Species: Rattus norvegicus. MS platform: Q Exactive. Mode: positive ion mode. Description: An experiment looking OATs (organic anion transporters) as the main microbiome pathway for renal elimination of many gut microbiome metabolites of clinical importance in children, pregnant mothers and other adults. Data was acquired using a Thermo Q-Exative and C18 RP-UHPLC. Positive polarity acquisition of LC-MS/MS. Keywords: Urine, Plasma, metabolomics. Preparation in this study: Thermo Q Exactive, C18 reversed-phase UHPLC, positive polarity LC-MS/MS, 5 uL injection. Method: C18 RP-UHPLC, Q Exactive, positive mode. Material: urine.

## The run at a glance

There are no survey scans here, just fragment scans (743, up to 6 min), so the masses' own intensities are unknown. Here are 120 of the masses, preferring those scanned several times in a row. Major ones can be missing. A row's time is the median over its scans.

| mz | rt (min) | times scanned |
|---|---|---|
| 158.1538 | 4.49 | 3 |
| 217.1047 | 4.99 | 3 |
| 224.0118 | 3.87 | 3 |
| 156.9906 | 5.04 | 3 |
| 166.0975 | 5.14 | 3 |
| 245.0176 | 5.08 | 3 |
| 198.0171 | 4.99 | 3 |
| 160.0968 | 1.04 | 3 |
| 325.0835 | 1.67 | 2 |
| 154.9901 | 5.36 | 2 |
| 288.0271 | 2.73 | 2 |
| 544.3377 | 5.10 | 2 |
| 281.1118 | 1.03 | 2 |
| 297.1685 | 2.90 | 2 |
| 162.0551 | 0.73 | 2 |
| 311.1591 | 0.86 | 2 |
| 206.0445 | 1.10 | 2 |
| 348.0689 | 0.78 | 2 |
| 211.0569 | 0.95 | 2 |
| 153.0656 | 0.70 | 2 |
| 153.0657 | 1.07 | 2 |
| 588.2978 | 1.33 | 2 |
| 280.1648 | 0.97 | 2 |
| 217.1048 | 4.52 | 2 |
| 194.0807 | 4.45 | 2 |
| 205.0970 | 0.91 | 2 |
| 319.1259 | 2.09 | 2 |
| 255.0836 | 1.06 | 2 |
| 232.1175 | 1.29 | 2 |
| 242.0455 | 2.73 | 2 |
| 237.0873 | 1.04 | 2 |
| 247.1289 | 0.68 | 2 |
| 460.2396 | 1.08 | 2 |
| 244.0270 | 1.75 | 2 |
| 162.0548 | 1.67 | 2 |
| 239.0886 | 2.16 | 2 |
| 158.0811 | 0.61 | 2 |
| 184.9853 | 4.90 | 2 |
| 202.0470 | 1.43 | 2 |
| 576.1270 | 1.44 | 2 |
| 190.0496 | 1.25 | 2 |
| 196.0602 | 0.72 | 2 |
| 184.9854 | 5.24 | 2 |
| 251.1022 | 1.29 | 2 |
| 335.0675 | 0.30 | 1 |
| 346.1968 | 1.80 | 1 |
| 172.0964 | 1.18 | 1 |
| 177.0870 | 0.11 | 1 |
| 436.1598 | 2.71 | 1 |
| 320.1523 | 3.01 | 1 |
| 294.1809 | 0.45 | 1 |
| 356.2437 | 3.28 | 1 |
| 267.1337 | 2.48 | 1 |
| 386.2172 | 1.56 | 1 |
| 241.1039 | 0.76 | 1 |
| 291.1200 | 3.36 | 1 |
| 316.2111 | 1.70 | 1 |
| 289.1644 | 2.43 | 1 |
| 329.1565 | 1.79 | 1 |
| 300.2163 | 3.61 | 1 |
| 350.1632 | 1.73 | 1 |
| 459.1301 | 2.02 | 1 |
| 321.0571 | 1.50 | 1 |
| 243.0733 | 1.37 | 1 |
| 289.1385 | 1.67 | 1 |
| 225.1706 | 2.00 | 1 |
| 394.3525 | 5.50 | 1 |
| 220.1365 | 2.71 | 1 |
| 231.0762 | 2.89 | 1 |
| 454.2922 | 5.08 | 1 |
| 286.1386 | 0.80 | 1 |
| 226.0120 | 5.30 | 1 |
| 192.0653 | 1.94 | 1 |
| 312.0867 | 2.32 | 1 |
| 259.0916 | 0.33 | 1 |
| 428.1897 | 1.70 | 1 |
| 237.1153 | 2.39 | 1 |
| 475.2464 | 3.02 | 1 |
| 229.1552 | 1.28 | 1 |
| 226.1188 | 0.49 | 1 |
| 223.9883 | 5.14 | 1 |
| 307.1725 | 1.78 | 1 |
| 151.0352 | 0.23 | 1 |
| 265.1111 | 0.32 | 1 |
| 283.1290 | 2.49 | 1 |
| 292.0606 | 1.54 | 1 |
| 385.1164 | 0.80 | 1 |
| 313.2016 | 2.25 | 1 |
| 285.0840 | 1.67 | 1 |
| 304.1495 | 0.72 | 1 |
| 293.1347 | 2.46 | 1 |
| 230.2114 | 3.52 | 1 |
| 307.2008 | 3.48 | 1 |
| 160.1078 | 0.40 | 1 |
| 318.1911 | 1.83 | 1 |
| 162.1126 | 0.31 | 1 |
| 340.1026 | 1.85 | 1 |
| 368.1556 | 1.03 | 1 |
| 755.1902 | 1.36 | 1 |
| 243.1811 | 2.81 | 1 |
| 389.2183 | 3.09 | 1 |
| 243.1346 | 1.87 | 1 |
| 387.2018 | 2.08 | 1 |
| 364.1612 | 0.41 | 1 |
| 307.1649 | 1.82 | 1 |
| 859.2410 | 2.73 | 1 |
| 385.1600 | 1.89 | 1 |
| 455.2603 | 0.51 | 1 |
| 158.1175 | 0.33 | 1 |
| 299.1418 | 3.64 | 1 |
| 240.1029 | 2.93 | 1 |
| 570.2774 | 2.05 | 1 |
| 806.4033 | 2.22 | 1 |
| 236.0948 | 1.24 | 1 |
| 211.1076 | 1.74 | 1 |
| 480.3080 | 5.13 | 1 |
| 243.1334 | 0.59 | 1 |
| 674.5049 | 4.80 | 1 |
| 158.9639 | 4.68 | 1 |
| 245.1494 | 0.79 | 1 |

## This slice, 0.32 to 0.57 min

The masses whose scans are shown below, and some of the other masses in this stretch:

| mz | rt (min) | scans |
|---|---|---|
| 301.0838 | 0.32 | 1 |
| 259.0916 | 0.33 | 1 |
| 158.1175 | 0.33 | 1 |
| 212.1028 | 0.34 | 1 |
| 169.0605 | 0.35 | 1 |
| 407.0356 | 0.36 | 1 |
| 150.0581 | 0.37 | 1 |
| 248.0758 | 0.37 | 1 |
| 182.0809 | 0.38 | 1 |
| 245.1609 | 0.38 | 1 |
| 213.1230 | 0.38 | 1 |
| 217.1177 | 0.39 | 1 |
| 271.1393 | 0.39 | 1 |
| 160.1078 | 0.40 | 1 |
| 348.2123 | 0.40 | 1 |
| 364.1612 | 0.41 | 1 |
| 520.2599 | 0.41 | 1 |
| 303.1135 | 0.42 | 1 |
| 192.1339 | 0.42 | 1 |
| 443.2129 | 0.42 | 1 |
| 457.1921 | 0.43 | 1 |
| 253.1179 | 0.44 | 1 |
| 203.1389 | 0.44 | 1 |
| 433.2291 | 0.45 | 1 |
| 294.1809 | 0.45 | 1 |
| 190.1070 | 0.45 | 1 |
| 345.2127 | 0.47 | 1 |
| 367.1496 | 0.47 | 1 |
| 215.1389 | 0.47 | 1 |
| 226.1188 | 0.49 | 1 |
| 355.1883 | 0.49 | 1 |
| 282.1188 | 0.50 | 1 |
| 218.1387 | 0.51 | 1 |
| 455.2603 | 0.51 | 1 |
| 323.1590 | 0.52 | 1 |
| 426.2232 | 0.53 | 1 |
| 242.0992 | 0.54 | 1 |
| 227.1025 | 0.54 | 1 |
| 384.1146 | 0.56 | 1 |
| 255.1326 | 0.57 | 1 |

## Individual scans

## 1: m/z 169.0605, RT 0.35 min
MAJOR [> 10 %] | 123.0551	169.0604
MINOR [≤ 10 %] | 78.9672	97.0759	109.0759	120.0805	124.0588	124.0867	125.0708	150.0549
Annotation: Best ion formula, uncertain: C7H9N2O3+. May be an in-source fragment.

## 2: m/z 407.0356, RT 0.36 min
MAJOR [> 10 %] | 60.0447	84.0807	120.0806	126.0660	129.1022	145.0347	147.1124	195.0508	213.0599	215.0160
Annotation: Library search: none. No formula scored well. By mass alone: 147.1124 C6H15N2O2+, 129.1022 C6H13N2O+, 126.0660 C5H8N3O+, 84.0807 C5H10N+, 60.0447 C2H6NO+.

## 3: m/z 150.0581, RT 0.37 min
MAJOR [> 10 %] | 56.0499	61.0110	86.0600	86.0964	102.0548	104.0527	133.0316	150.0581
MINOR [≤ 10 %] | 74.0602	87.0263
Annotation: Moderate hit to Methionine, CSCCC(N)C(=O)O; C5H11NO2S as [M+H]+. The formula is firmer than the structure. Class: Organic acids and derivatives > Carboxylic acids and derivatives.

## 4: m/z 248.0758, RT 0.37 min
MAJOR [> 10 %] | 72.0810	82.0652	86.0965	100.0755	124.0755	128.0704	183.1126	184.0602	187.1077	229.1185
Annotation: Best ion formula, uncertain: C9H14NO7+.

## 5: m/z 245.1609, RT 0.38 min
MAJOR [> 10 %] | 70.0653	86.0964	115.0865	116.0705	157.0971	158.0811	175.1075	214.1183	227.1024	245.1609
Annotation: C10H21N4O3+; most likely C10H20N4O3 as [M+H]+. No structure assigned. Likely class: Carboxylic acids and derivatives.
Structure candidates for C10H20N4O3 [M+H]+, most likely first:
- CN=C(NC)NCCCC(NC(C)=O)C(=O)O (in silico), p=0.23
- other, p=0.77

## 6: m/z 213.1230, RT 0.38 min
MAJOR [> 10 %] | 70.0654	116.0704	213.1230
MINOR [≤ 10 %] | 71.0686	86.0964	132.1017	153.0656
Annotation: [M+H]+ of C10H16N2O3; probably Pro-Pro, O=C(O)C1CCCN1C(=O)C1CCCN1 or a near isomer. Likely class: Carboxylic acids and derivatives.

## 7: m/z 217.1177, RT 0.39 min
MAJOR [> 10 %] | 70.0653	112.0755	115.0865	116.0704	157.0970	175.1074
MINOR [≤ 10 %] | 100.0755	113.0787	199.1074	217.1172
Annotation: C9H16N2O4, seen as [M+H]+. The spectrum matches 2,5-Bis(acetylamino)pentanoic acid, CC(=O)NCCCC(NC(C)=O)C(=O)O (MSI level 2). (Organic acids and derivatives > Carboxylic acids and derivatives)

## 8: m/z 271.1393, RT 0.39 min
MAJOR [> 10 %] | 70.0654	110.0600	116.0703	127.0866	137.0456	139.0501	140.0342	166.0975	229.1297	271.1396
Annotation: C11H19N4O4+; most likely C11H18N4O4 as [M+H]+. No structure assigned. Likely class: Carboxylic acids and derivatives.
Structure candidates for C11H18N4O4 [M+H]+, most likely first:
- CC(=O)NC(CCCN=C1NC(=O)C(C)N1)C(=O)O (in silico), p=0.17
- other, p=0.83

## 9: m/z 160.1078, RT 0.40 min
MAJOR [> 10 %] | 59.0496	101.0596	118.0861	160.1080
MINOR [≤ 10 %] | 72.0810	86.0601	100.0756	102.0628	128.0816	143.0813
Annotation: C6H14N3O2+; most likely C6H13N3O2 as [M+H]+. No structure assigned. Likely class: Carboxylic acids and derivatives.
Structure candidates for C6H13N3O2 [M+H]+, most likely first:
- Guanidinobutyric acid methyl ester, COC(=O)CCCNC(=N)N, p=0.37
- delta-guanidinovaleric acid, N=C(N)NCCCCC(=O)O, p=0.07
- other, p=0.56

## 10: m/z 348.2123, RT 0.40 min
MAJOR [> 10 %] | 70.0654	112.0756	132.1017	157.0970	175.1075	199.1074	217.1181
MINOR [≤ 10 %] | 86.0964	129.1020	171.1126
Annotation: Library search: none. Formula candidates: C15H30N3O6+, score 0.47. By mass alone: 157.0970 C7H13N2O2+, 132.1017 C6H14NO2+, 129.1020 C6H13N2O+, 112.0756 C6H10NO+, 70.0654 C4H8N+.

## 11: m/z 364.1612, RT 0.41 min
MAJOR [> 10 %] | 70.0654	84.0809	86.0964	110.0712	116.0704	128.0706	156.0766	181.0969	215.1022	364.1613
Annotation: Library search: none. Formula candidates: C16H22N5O5+, score 0.49. By mass alone: 156.0766 C6H10N3O2+, 116.0704 C5H10NO2+, 110.0712 C5H8N3+, 84.0809 C5H10N+, 70.0654 C4H8N+.

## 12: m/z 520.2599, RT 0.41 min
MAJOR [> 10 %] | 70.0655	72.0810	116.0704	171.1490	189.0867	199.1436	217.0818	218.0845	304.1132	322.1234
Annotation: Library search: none. No formula scored well. By mass alone: 171.1490 C9H19N2O+, 116.0704 C5H10NO2+, 72.0810 C4H10N+, 70.0655 C4H8N+.

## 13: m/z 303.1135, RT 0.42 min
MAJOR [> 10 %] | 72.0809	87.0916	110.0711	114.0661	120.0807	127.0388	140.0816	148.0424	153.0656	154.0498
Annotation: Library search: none. No formula scored well. By mass alone: 153.0656 C7H9N2O2+, 140.0816 C6H10N3O+, 114.0661 C4H8N3O+, 110.0711 C5H8N3+, 72.0809 C4H10N+.

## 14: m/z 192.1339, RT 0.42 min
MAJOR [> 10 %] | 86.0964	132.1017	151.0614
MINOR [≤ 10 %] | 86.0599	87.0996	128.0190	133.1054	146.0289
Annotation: Composition C7H18N3O3+; not identified further. Likely class: Carboxylic acids and derivatives.
Structure candidates for C7H14N2O3 [M+NH4]+, most likely first:
- CC(C)CC(NC(N)=O)C(=O)O, p=0.16
- other, p=0.84

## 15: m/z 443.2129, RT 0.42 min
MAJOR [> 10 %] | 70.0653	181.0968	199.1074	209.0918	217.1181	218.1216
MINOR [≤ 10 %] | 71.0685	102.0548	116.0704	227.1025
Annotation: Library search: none. Formula candidates: C19H31N4O8+, score 0.40. By mass alone: 116.0704 C5H10NO2+, 70.0653 C4H8N+.

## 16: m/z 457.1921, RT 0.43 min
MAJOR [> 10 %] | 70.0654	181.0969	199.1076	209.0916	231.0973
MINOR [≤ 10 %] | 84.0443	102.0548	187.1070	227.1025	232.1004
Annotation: Best ion formula, uncertain: C19H29N4O9+.
Structure candidates for C19H28N4O9 [M+H]+, most likely first:
- CC(O)C(NC(=O)C(CCC(=O)O)NC(=O)C1CCCN1C(=O)C1CCC(=O)N1)C(=O)O (in silico), p=0.04
- O=C(O)CCC(NC(=O)C1CCCN1)C(=O)N1CCCC1C(=O)NC(CC(=O)O)C(=O)O (in silico), p=0.04
- O=C(O)CCC(NC(=O)C1CCCN1)C(=O)NC(CC(=O)O)C(=O)N1CCCC1C(=O)O (in silico), p=0.03
- other, p=0.89

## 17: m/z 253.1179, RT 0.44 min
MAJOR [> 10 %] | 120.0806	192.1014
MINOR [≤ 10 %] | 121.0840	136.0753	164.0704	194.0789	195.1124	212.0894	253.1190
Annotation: [M+H]+ of C12H16N2O4; a weak lead is H-Phe-Ser-OH, NC(Cc1ccccc1)C(=O)NC(CO)C(=O)O or something close to it. Likely class: Carboxylic acids and derivatives.

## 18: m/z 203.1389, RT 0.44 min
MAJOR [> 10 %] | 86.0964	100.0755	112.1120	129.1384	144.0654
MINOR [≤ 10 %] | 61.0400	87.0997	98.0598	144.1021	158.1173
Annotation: Composition C9H19N2O3+; not identified further.

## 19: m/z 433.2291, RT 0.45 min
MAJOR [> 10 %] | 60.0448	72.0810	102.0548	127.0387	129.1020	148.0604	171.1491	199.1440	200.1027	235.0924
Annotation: C18H33N4O8+; most likely C18H32N4O8 as [M+H]+. No structure assigned.
Structure candidates for C18H32N4O8 [M+H]+, most likely first:
- CC(C)C(N)C(=O)NC(C(=O)NC(CO)C(=O)NC(CCC(=O)O)C(=O)O)C(C)C (in silico), p=0.08
- CC(C)C(N)C(=O)NC(C(=O)NC(CCC(=O)O)C(=O)NC(CO)C(=O)O)C(C)C (in silico), p=0.06
- other, p=0.86

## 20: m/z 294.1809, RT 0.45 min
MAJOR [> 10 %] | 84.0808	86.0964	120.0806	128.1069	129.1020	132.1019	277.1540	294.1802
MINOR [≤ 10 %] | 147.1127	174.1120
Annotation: C15H24N3O3+; most likely C15H23N3O3 as [M+H]+. No structure assigned. Likely class: Carboxylic acids and derivatives.
Structure candidates for C15H23N3O3 [M+H]+, most likely first:
- Lysylphenylalanine, NCCCCC(N)C(=O)NC(Cc1ccccc1)C(=O)O, p=0.47
- phenylalanyllysine, NCCCCC(NC(=O)C(N)Cc1ccccc1)C(=O)O, p=0.11
- other, p=0.42

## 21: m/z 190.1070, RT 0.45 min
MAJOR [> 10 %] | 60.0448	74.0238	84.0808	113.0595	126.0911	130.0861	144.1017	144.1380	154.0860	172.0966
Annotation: Composition C8H16NO4+; not identified further. Likely class: Carboxylic acids and derivatives.

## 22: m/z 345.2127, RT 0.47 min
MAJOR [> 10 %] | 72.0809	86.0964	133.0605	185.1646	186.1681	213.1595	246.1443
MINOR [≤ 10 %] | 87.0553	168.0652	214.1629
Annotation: C15H29N4O5+; most likely C15H28N4O5 as [M+H]+. No structure assigned. Likely class: Polypeptides.
Structure candidates for C15H28N4O5 [M+H]+, most likely first:
- Val-Leu-Asn, CC(C)CC(NC(=O)C(N)C(C)C)C(=O)NC(CC(N)=O)C(=O)O, p=0.21
- Val-Ile-Asn, CCC(C)C(NC(=O)C(N)C(C)C)C(=O)NC(CC(N)=O)C(=O)O, p=0.08
- other, p=0.71

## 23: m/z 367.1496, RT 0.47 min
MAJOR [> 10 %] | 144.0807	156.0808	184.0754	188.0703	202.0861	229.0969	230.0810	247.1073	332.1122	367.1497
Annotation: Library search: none. Formula candidates: C17H23N2O7+, score 0.92. The first would be C17H22N2O7 as [M+H]+. Mass differences fit H2O + NH3 to 332.1122. By mass alone: 156.0808 C11H10N+, 144.0807 C10H10N+.

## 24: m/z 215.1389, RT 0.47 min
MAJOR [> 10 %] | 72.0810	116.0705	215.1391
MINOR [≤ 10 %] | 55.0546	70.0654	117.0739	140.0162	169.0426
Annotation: [M+H]+, C10H18N2O3, C(=O)(O)C1CCCN1C(=O)C(N)C(C)C, Valylproline [level 2]. Compound class: Organic acids and derivatives > Carboxylic acids and derivatives.

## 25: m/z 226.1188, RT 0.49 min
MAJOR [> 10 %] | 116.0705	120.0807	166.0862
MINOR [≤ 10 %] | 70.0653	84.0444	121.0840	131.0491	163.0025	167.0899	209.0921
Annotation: Best ion formula, uncertain: C10H16N3O3+. Likely class: Carboxylic acids and derivatives.
Structure candidates for C10H12N2O3 [M+NH4]+, most likely first:
- N-carbamoylphenylalanine, NC(=O)NC(Cc1ccccc1)C(=O)O, p=0.13
- other, p=0.87

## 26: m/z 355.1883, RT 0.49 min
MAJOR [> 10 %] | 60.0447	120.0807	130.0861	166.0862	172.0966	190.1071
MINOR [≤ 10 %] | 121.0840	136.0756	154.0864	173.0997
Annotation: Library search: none. No formula scored well. By mass alone: 154.0864 C8H12NO2+, 136.0756 C8H10NO+, 130.0861 C6H12NO2+, 120.0807 C8H10N+, 60.0447 C2H6NO+.

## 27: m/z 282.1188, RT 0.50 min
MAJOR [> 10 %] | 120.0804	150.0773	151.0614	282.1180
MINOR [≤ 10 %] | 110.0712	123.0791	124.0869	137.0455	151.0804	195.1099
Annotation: Best ion formula, uncertain: C11H16N5O4+. Likely class: Purine nucleosides.

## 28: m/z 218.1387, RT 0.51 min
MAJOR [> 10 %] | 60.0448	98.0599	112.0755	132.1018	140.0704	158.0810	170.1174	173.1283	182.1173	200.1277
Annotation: Composition C10H20NO4+; not identified further.

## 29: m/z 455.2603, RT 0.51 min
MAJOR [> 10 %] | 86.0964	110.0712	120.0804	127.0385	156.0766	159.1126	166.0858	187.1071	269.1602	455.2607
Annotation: C20H35N6O6+; most likely C20H34N6O6 as [M+H]+. No structure assigned. Likely class: Polypeptides.
Structure candidates for C20H34N6O6 [M+H]+, most likely first:
- CC(C)CC(NC(=O)C(NC(=O)C(N)CO)C(C)C)C(=O)NC(Cc1cnc[nH]1)C(=O)O (in silico), p=0.07
- CCC(C)C(NC(=O)C(NC(=O)C(N)CO)C(C)C)C(=O)NC(Cc1cnc[nH]1)C(=O)O (in silico), p=0.06
- other, p=0.87

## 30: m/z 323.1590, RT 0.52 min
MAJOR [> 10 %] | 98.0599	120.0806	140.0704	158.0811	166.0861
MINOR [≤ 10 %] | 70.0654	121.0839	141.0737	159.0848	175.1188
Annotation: C16H23N2O5+; most likely C16H22N2O5 as [M+H]+. No structure assigned. Likely class: Carboxylic acids and derivatives.

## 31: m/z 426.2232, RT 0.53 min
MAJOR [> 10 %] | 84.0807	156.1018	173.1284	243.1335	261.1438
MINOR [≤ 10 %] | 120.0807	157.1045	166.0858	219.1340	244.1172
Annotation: Best ion formula, uncertain: C20H32N3O7+.

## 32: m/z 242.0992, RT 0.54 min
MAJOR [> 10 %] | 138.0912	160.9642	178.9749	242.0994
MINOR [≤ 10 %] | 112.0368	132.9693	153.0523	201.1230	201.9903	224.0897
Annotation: Composition C9H17NNaO5+; not identified further. A better scan would help confirm this.

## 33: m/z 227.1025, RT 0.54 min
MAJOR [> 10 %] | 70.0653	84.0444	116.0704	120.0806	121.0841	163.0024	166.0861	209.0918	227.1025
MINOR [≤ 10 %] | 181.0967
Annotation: Composition C10H15N2O4+; not identified further. Likely class: Carboxylic acids and derivatives.

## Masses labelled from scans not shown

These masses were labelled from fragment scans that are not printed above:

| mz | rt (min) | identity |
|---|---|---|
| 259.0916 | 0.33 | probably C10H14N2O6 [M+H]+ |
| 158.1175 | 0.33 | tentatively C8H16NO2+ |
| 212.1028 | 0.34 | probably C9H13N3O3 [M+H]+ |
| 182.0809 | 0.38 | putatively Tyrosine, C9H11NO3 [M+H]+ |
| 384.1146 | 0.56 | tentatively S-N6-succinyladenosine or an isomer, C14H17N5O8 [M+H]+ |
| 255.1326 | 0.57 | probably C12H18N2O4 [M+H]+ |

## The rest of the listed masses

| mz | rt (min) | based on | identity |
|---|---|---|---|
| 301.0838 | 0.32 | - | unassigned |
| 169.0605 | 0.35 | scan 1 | tentatively C7H9N2O3+ |
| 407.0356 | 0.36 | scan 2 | unassigned |
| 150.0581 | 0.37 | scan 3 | tentatively Methionine or an isomer, C5H11NO2S [M+H]+ |
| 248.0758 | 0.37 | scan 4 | tentatively C9H14NO7+ |
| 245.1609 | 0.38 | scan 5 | probably C10H20N4O3 [M+H]+ |
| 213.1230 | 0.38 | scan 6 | likely Pro-Pro or an isomer, C10H16N2O3 [M+H]+ |
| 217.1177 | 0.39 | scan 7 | putatively 2,5-Bis(acetylamino)pentanoic acid, C9H16N2O4 [M+H]+ |
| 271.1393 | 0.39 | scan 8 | probably C11H18N4O4 [M+H]+ |
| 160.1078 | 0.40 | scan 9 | probably C6H13N3O2 [M+H]+ |
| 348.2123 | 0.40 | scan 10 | unassigned |
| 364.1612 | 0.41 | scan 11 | unassigned |
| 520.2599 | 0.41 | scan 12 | unassigned |
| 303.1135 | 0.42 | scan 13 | unassigned |
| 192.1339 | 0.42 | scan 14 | C7H18N3O3+ |
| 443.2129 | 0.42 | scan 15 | unassigned |
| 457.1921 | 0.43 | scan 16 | tentatively C19H29N4O9+ |
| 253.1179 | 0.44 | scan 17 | tentatively H-Phe-Ser-OH or an isomer, C12H16N2O4 [M+H]+ |
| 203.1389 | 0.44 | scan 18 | C9H19N2O3+ |
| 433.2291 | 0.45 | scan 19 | probably C18H32N4O8 [M+H]+ |
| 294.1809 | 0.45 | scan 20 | probably C15H23N3O3 [M+H]+ |
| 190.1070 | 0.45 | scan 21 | C8H16NO4+ |
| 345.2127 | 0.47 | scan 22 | probably C15H28N4O5 [M+H]+ |
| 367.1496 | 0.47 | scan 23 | unassigned |
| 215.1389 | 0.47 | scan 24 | putatively Valylproline, C10H18N2O3 [M+H]+ |
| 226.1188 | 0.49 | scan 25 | tentatively C10H16N3O3+ |
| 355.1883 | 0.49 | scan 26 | unassigned |
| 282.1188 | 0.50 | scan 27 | tentatively C11H16N5O4+ |
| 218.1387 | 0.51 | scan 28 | C10H20NO4+ |
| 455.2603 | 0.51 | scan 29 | probably C20H34N6O6 [M+H]+ |
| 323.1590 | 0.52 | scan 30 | probably C16H22N2O5 [M+H]+ |
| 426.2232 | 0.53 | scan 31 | tentatively C20H32N3O7+ |
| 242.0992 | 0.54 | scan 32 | probably C9H17NNaO5+ |
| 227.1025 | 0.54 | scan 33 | C10H15N2O4+ |